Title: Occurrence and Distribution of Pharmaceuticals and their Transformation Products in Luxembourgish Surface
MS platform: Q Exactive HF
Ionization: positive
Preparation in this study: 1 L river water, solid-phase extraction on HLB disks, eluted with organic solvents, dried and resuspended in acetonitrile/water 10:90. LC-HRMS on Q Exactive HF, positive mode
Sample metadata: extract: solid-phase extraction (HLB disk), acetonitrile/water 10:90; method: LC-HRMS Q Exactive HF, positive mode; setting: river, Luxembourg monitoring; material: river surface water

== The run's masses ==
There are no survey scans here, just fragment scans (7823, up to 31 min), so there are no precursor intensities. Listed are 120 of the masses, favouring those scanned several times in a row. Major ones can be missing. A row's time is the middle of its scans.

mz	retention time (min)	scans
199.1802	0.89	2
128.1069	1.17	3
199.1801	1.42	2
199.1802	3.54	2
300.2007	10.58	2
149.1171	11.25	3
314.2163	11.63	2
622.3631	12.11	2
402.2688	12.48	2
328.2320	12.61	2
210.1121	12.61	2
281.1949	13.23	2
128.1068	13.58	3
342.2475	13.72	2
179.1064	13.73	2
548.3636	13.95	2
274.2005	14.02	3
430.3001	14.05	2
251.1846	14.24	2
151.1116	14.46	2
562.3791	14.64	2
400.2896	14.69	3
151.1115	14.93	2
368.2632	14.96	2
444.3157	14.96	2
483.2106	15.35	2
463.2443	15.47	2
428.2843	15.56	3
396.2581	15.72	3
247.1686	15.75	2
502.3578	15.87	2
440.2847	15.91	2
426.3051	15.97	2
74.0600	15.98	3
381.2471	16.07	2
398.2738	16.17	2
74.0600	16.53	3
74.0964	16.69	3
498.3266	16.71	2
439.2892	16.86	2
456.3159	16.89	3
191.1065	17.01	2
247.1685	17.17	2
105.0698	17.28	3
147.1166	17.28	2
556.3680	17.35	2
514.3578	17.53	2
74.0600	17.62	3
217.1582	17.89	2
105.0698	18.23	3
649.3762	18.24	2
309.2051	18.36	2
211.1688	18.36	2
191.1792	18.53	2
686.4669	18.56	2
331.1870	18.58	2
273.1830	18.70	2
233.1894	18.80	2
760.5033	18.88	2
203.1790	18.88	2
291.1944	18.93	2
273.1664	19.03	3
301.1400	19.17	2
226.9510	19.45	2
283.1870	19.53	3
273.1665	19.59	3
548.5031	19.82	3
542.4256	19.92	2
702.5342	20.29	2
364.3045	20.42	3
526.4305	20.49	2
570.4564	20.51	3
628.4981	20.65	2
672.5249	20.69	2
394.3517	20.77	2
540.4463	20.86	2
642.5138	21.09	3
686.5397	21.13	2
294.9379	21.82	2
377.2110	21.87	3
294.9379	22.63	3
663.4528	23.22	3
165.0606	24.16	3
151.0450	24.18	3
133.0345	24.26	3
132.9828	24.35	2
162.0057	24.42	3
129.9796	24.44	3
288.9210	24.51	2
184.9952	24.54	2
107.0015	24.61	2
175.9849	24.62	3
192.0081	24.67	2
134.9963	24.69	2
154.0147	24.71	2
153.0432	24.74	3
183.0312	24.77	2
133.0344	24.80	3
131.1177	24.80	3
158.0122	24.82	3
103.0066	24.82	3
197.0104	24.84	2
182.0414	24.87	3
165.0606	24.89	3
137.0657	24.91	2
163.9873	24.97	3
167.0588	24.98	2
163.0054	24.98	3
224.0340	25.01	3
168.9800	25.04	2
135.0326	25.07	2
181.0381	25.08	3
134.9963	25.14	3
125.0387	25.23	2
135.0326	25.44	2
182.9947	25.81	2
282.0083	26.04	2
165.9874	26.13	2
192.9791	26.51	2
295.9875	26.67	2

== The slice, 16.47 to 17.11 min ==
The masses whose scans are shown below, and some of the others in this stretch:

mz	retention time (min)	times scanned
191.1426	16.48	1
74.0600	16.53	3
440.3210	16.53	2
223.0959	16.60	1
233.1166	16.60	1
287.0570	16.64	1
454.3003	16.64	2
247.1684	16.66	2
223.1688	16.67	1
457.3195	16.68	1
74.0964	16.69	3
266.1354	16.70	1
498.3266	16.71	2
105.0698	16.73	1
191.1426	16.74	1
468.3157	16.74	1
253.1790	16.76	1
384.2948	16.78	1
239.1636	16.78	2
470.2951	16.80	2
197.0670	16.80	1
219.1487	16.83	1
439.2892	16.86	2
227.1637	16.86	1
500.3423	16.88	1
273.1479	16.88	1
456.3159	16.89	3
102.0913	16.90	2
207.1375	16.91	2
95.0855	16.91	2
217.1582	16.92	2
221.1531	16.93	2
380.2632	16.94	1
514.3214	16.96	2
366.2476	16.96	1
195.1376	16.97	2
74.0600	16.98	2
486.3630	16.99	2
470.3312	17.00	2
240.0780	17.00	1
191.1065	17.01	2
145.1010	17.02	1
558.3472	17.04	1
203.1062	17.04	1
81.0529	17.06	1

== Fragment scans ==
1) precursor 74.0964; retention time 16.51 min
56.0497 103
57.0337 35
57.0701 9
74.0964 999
Tentative composition C4H12N+. Possibly formed in the source.

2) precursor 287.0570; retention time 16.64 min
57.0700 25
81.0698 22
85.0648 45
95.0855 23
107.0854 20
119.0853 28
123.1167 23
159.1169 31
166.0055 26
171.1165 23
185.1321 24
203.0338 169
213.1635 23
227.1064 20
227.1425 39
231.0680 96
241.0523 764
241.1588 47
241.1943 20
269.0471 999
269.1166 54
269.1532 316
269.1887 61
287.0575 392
Ion formula C15H12ClN2O2+; adduct and structure open.
Annotated peaks: m/z 231.0680 C13H12ClN2+ loss of C2O2 | m/z 241.0523 C14H10ClN2+ loss of CH2O2 | m/z 269.0471 C15H10ClN2O+ loss of H2O | m/z 287.0575 precursor

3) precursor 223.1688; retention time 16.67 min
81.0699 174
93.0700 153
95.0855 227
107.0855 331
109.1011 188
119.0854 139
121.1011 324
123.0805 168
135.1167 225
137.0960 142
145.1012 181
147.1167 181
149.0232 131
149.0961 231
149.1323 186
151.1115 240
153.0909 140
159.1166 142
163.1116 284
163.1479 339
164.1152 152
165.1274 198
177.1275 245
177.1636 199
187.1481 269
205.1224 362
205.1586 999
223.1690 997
Likely formula C14H22O2 ([M+H]+, ion C14H23O2+).
Annotated peaks: m/z 81.0699 C6H9+ | m/z 93.0700 C7H9+ | m/z 95.0855 C7H11+ | m/z 107.0855 C8H11+ | m/z 109.1011 C8H13+ | m/z 119.0854 C9H11+ | m/z 121.1011 C9H13+ | m/z 123.0805 C8H11O+ | m/z 135.1167 C10H15+ loss of C4H8O2 | m/z 137.0960 C9H13O+ loss of C5H10O | m/z 145.1012 C11H13+ | m/z 147.1167 C11H15+ loss of C3H8O2 | m/z 149.0961 C10H13O+ loss of C4H10O | m/z 149.1323 C11H17+ loss of C3H6O2 | m/z 151.1115 C10H15O+ loss of C4H8O | m/z 153.0909 C9H13O2+ loss of C5H10 | m/z 159.1166 C12H15+ | m/z 163.1116 C11H15O+ loss of C3H8O | m/z 163.1479 C12H19+ loss of C2H4O2 | m/z 165.1274 C11H17O+ loss of C3H6O | m/z 177.1275 C12H17O+ loss of C2H6O | m/z 177.1636 C13H21+ loss of CH2O2 | m/z 187.1481 C14H19+ loss of 2 H2O | m/z 205.1586 C14H21O+ loss of H2O | m/z 223.1690 precursor

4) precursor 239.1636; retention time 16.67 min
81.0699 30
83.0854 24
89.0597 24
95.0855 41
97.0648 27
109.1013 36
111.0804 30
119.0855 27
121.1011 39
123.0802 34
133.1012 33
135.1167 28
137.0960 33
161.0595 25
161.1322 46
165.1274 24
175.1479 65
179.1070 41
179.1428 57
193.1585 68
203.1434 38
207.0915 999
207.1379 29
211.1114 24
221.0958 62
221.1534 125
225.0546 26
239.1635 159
Ion formula C14H23O3+; adduct and structure open. Some main peaks are unassigned, so the spectrum may be mixed.

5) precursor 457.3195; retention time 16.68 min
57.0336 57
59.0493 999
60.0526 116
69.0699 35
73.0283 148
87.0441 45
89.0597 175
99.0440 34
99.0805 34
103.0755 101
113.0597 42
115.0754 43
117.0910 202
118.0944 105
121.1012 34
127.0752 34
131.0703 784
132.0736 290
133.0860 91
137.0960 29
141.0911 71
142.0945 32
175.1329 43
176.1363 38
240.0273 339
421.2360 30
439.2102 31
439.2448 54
Likely formula C21H42O9 ([M+NH4]+, ion C21H46NO9+). The selected precursor is its M+1 isotope peak.

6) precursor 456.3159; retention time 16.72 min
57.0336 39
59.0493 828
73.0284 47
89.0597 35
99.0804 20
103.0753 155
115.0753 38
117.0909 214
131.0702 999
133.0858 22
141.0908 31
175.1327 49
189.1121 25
Likely formula C21H42O9 ([M+NH4]+, ion C21H46NO9+). Likely class: Organooxygen compounds.
Annotated peaks: m/z 59.0493 C3H7O+ | m/z 73.0284 C3H5O2+ | m/z 103.0753 C5H11O2+ | m/z 117.0909 C6H13O2+ | m/z 131.0702 C6H11O3+ | m/z 175.1327 C9H19O3+
Possible structures for C21H42O9 [M+NH4]+ (probability): CC(O)COC(C)COC(C)COC(C)COC(C)COC(C)COC(C)C(=O)O (in silico) (0.15) | CC(O)COC(C)COC(C)COC(C)COC(C)COC(C)COCCC(=O)O (0.05) | other (0.80)

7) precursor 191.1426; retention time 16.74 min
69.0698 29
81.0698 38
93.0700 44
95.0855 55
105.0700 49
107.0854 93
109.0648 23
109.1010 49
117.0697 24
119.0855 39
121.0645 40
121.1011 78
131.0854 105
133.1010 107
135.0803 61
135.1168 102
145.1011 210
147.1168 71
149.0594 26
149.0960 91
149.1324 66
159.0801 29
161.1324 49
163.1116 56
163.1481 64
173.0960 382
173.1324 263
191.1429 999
Ion formula C13H19O+; adduct and structure open.
Annotated peaks: m/z 69.0698 C5H9+ | m/z 81.0698 C6H9+ | m/z 93.0700 C7H9+ loss of C6H10O | m/z 95.0855 C7H11+ loss of C6H8O | m/z 105.0700 C8H9+ loss of C5H10O | m/z 107.0854 C8H11+ loss of C5H8O | m/z 109.0648 C7H9O+ loss of C6H10 | m/z 109.1010 C8H13+ loss of C5H6O | m/z 117.0697 C9H9+ loss of C4H10O | m/z 119.0855 C9H11+ loss of C4H8O | m/z 121.0645 C8H9O+ loss of C5H10 | m/z 121.1011 C9H13+ loss of C4H6O | m/z 131.0854 C10H11+ loss of C3H8O | m/z 133.1010 C10H13+ loss of C3H6O | m/z 135.0803 C9H11O+ loss of C4H8 | m/z 135.1168 C10H15+ loss of C3H4O | m/z 145.1011 C11H13+ loss of C2H6O | m/z 147.1168 C11H15+ loss of C2H4O | m/z 149.0960 C10H13O+ loss of C3H6 | m/z 149.1324 C11H17+ loss of C2H2O | m/z 161.1324 C12H17+ loss of CH2O | m/z 163.1116 C11H15O+ loss of C2H4 | m/z 163.1481 C12H19+ loss of CO | m/z 173.1324 C13H17+ loss of H2O | m/z 191.1429 precursor

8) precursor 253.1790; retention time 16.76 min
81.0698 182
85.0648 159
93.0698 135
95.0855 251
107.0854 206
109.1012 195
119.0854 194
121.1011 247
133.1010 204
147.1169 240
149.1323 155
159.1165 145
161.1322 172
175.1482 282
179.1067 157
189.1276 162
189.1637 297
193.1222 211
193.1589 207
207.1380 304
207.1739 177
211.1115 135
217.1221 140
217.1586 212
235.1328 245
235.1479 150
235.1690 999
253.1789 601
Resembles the [M+H-H2O]+ spectrum of 5-hydroxyculmorin (CC1(C)C(O)CCC2(C)C3C(O)CC2(C)C(O)C31, m/z 237.1849); the precursor differs by +O. Ion formula C15H25O3+. Treat the relationship as a lead only.
Annotated peaks: m/z 81.0698 C6H9+ | m/z 85.0648 C5H9O+ | m/z 93.0698 C7H9+ | m/z 95.0855 C7H11+ | m/z 107.0854 C8H11+ | m/z 109.1012 C8H13+ | m/z 119.0854 C9H11+ | m/z 121.1011 C9H13+ | m/z 133.1010 C10H13+ | m/z 147.1169 C11H15+ | m/z 149.1323 C11H17+ | m/z 159.1165 C12H15+ | m/z 161.1322 C12H17+ loss of C3H8O3 | m/z 175.1482 C13H19+ loss of C2H6O3 | m/z 179.1067 C11H15O2+ loss of C4H10O | m/z 189.1276 C13H17O+ | m/z 193.1222 C12H17O2+ loss of C3H8O | m/z 193.1589 C13H21O+ loss of C2H4O2 | m/z 207.1739 C14H23O+ loss of CH2O2 | m/z 217.1586 C15H21O+ loss of 2 H2O | m/z 235.1690 C15H23O2+ loss of H2O | m/z 253.1789 precursor

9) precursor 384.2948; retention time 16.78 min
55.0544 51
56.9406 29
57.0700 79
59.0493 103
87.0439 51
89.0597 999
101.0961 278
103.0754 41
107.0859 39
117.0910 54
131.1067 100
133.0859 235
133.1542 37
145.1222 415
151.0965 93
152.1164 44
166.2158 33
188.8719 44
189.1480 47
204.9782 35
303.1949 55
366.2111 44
Likely formula C18H38O7 ([M+NH4]+, ion C18H42NO7+). Likely class: Organooxygen compounds.
Annotated peaks: m/z 55.0544 C4H7+ | m/z 57.0700 C4H9+ | m/z 59.0493 C3H7O+ | m/z 87.0439 C4H7O2+ | m/z 89.0597 C4H9O2+ | m/z 101.0961 C6H13O+ | m/z 103.0754 C5H11O2+ | m/z 117.0910 C6H13O2+ | m/z 131.1067 C7H15O2+ | m/z 133.0859 C6H13O3+ | m/z 145.1222 C8H17O2+ | m/z 151.0965 C6H15O4+ | m/z 189.1480 C10H21O3+

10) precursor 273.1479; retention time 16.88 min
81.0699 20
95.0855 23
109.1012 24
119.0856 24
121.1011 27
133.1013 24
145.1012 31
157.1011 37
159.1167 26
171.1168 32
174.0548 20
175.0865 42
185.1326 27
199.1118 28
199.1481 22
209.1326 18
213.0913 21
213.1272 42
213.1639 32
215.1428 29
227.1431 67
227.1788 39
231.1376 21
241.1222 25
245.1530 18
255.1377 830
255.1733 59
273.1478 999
Ion formula C17H21O3+; adduct and structure open.
Annotated peaks: m/z 157.1011 C12H13+ | m/z 213.1272 C15H17O+ loss of C2H4O2 | m/z 227.1431 C16H19O+ loss of CH2O2 | m/z 255.1377 C17H19O2+ loss of H2O | m/z 273.1478 precursor

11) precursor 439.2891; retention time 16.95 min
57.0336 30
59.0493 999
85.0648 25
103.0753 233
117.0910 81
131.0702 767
This mass peaks at the same time as that of scan 6, and the two masses fit one molecule, C21H42O9, as [M+NH4]+ there and [M+H]+ here. That would make the ion C21H43O9+.
Annotated peaks: m/z 59.0493 C3H7O+ | m/z 103.0753 C5H11O2+ | m/z 117.0910 C6H13O2+ | m/z 131.0702 C6H11O3+
Possible structures for C21H42O9 [M+H]+ (probability): CC(O)COC(C)COC(C)COC(C)COC(C)COC(C)COC(C)C(=O)O (in silico) (0.17) | CC(O)COC(C)COC(C)COC(C)COC(C)COC(C)COCCC(=O)O (0.08) | other (0.75)

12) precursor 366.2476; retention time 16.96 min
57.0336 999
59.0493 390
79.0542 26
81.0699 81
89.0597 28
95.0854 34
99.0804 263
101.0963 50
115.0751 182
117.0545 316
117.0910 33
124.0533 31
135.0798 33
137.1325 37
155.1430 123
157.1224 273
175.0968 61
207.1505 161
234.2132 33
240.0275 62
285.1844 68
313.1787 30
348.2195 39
Likely formula C17H32O7 ([M+NH4]+, ion C17H36NO7+).
Annotated peaks: m/z 57.0336 C3H5O+ | m/z 59.0493 C3H7O+ | m/z 81.0699 C6H9+ | m/z 99.0804 C6H11O+ | m/z 101.0963 C6H13O+ | m/z 115.0751 C6H11O2+ | m/z 117.0545 C5H9O3+ | m/z 155.1430 C10H19O+ | m/z 157.1224 C9H17O2+ | m/z 175.0968 C8H15O4+

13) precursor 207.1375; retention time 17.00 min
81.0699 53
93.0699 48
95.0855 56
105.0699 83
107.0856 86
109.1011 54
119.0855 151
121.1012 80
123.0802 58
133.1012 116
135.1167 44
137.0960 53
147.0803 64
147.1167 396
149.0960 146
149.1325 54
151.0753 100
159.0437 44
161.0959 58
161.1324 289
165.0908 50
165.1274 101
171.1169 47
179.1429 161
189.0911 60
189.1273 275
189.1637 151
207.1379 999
Ion formula C13H19O2+; adduct and structure open.
Annotated peaks: m/z 81.0699 C6H9+ | m/z 93.0699 C7H9+ | m/z 95.0855 C7H11+ | m/z 105.0699 C8H9+ | m/z 107.0856 C8H11+ | m/z 109.1011 C8H13+ loss of C5H6O2 | m/z 119.0855 C9H11+ loss of C4H8O2 | m/z 121.1012 C9H13+ loss of C4H6O2 | m/z 123.0802 C8H11O+ loss of C5H8O | m/z 133.1012 C10H13+ loss of C3H6O2 | m/z 135.1167 C10H15+ loss of C3H4O2 | m/z 137.0960 C9H13O+ loss of C4H6O | m/z 147.0803 C10H11O+ loss of C3H8O | m/z 147.1167 C11H15+ loss of C2H4O2 | m/z 149.0960 C10H13O+ loss of C3H6O | m/z 149.1325 C11H17+ loss of C2H2O2 | m/z 151.0753 C9H11O2+ loss of C4H8 | m/z 161.0959 C11H13O+ loss of C2H6O | m/z 161.1324 C12H17+ loss of CH2O2 | m/z 165.0908 C10H13O2+ loss of C3H6 | m/z 165.1274 C11H17O+ loss of C2H2O | m/z 171.1169 C13H15+ loss of 2 H2O | m/z 179.1429 C12H19O+ loss of CO | m/z 189.1273 C13H17O+ loss of H2O | m/z 207.1379 precursor

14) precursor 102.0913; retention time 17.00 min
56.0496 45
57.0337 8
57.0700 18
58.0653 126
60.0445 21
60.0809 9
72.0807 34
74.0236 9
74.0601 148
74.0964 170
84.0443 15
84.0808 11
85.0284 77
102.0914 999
Ion formula C5H12NO+; adduct and structure open.
Annotated peaks: m/z 56.0496 C3H6N+ loss of C2H6O | m/z 57.0337 C3H5O+ loss of C2H7N | m/z 57.0700 C4H9+ loss of CH3NO | m/z 58.0653 C3H8N+ loss of C2H4O | m/z 60.0445 C2H6NO+ loss of C3H6 | m/z 60.0809 C3H10N+ loss of C2H2O | m/z 72.0807 C4H10N+ loss of CH2O | m/z 74.0601 C3H8NO+ loss of C2H4 | m/z 74.0964 C4H12N+ loss of CO | m/z 84.0808 C5H10N+ loss of H2O | m/z 102.0914 precursor

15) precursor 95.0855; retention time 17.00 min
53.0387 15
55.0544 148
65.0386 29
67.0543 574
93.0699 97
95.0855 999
Ion formula C7H11+; adduct and structure open.
Annotated peaks: m/z 55.0544 C4H7+ loss of C3H4 | m/z 65.0386 C5H5+ loss of C2H6 | m/z 67.0543 C5H7+ loss of C2H4 | m/z 95.0855 precursor

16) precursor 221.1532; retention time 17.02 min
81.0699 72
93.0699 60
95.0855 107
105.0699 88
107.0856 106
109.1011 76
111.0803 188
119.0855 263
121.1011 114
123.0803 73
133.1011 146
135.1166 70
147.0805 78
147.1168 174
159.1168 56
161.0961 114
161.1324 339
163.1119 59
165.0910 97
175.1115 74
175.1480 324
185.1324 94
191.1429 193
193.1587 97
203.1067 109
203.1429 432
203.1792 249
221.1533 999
Ion formula C14H21O2+; adduct and structure open.
Annotated peaks: m/z 81.0699 C6H9+ | m/z 93.0699 C7H9+ | m/z 95.0855 C7H11+ | m/z 105.0699 C8H9+ | m/z 107.0856 C8H11+ | m/z 109.1011 C8H13+ | m/z 111.0803 C7H11O+ | m/z 119.0855 C9H11+ | m/z 121.1011 C9H13+ | m/z 123.0803 C8H11O+ loss of C6H10O | m/z 133.1011 C10H13+ loss of C4H8O2 | m/z 135.1166 C10H15+ loss of C4H6O2 | m/z 147.0805 C10H11O+ loss of C4H10O | m/z 147.1168 C11H15+ loss of C3H6O2 | m/z 159.1168 C12H15+ loss of C2H6O2 | m/z 161.0961 C11H13O+ loss of C3H8O | m/z 161.1324 C12H17+ loss of C2H4O2 | m/z 163.1119 C11H15O+ loss of C3H6O | m/z 165.0910 C10H13O2+ loss of C4H8 | m/z 175.1115 C12H15O+ loss of C2H6O | m/z 175.1480 C13H19+ loss of CH2O2 | m/z 185.1324 C14H17+ loss of 2 H2O | m/z 191.1429 C13H19O+ loss of CH2O | m/z 193.1587 C13H21O+ loss of CO | m/z 203.1429 C14H19O+ loss of H2O | m/z 221.1533 precursor

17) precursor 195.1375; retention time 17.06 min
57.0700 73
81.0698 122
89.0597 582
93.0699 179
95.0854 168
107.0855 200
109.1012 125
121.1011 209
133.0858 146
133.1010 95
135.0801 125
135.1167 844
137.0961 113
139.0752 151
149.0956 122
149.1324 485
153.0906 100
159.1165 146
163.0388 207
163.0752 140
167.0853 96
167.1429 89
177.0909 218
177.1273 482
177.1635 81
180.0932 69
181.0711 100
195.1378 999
Likely formula C12H18O2 ([M+H]+, ion C12H19O2+).
Annotated peaks: m/z 57.0700 C4H9+ | m/z 81.0698 C6H9+ | m/z 93.0699 C7H9+ | m/z 95.0854 C7H11+ | m/z 107.0855 C8H11+ loss of C4H8O2 | m/z 109.1012 C8H13+ loss of C4H6O2 | m/z 121.1011 C9H13+ loss of C3H6O2 | m/z 133.1010 C10H13+ loss of C2H6O2 | m/z 135.0801 C9H11O+ loss of C3H8O | m/z 135.1167 C10H15+ loss of C2H4O2 | m/z 137.0961 C9H13O+ loss of C3H6O | m/z 139.0752 C8H11O2+ loss of C4H8 | m/z 149.0956 C10H13O+ loss of C2H6O | m/z 149.1324 C11H17+ loss of CH2O2 | m/z 153.0906 C9H13O2+ loss of C3H6 | m/z 159.1165 C12H15+ loss of 2 H2O | m/z 167.1429 C11H19O+ loss of CO | m/z 177.1273 C12H17O+ loss of H2O | m/z 195.1378 precursor

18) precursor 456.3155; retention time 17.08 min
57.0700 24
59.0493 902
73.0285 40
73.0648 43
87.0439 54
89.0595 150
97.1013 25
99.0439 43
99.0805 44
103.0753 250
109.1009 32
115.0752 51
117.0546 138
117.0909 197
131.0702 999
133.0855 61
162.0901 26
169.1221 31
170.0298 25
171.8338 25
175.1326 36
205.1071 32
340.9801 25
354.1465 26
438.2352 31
Likely formula C21H42O9 ([M+NH4]+, ion C21H46NO9+).
Annotated peaks: m/z 59.0493 C3H7O+ | m/z 73.0285 C3H5O2+ | m/z 73.0648 C4H9O+ | m/z 87.0439 C4H7O2+ | m/z 89.0595 C4H9O2+ | m/z 99.0439 C5H7O2+ | m/z 99.0805 C6H11O+ | m/z 103.0753 C5H11O2+ | m/z 115.0752 C6H11O2+ | m/z 117.0546 C5H9O3+ | m/z 117.0909 C6H13O2+ | m/z 131.0702 C6H11O3+ | m/z 133.0855 C6H13O3+
Possible structures for C21H42O9 [M+NH4]+ (probability): CC(O)COC(C)COC(C)COC(C)COC(C)COC(C)COC(C)C(=O)O (in silico) (0.15) | CC(O)COC(C)COC(C)COC(C)COC(C)COC(C)COCCC(=O)O (0.05) | other (0.80)

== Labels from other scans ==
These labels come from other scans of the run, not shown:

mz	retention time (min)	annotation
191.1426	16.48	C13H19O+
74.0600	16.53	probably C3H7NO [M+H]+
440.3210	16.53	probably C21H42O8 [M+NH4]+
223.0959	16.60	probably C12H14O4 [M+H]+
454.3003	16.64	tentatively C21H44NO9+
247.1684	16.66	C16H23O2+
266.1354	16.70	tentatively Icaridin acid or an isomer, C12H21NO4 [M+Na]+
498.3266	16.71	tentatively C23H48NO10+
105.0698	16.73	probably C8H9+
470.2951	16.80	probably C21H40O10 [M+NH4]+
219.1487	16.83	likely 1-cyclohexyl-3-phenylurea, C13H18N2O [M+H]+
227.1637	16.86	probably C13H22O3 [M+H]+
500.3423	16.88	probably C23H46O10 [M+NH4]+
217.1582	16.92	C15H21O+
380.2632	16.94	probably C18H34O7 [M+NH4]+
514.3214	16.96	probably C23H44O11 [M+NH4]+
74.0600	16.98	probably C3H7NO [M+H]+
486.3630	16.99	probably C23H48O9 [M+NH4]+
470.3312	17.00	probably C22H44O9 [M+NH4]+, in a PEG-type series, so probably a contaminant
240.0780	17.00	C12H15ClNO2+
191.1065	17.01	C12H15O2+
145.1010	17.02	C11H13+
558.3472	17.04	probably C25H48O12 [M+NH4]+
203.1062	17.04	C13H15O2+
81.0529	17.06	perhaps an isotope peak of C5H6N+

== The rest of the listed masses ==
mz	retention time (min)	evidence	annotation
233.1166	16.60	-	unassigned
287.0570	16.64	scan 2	C15H12ClN2O2+
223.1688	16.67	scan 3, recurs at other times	probably C14H22O2 [M+H]+ (perhaps background, or a peak's tail)
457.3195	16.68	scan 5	perhaps an isotope peak of C21H46NO9+
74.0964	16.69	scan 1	tentatively C4H12N+
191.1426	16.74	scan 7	C13H19O+
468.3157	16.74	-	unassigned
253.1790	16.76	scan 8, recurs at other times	C15H25O3+ (perhaps background, or a peak's tail)
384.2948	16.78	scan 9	probably C18H38O7 [M+NH4]+
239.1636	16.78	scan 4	probably C14H23O3+ (the spectrum may be mixed)
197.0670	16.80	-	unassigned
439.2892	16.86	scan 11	probably C21H42O9 [M+H]+
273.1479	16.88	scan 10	C17H21O3+
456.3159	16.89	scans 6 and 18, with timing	probably [M+NH4]+ of the molecule that gives 439.2892 (C21H42O9)
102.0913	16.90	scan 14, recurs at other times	C5H12NO+ (perhaps background, or a peak's tail)
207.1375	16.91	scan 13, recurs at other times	C13H19O2+ (perhaps background, or a peak's tail)
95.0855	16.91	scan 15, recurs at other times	C7H11+ (perhaps background, or a peak's tail)
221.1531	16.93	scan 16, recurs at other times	C14H21O2+ (perhaps background, or a peak's tail)
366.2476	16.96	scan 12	probably C17H32O7 [M+NH4]+
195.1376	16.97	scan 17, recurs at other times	probably C12H18O2 [M+H]+ (perhaps background, or a peak's tail)

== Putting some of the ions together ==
- At 16.86 min, 2 masses probably come from one molecule, C21H42O9: 439.2892 [M+H]+ and 456.3159 [M+NH4]+.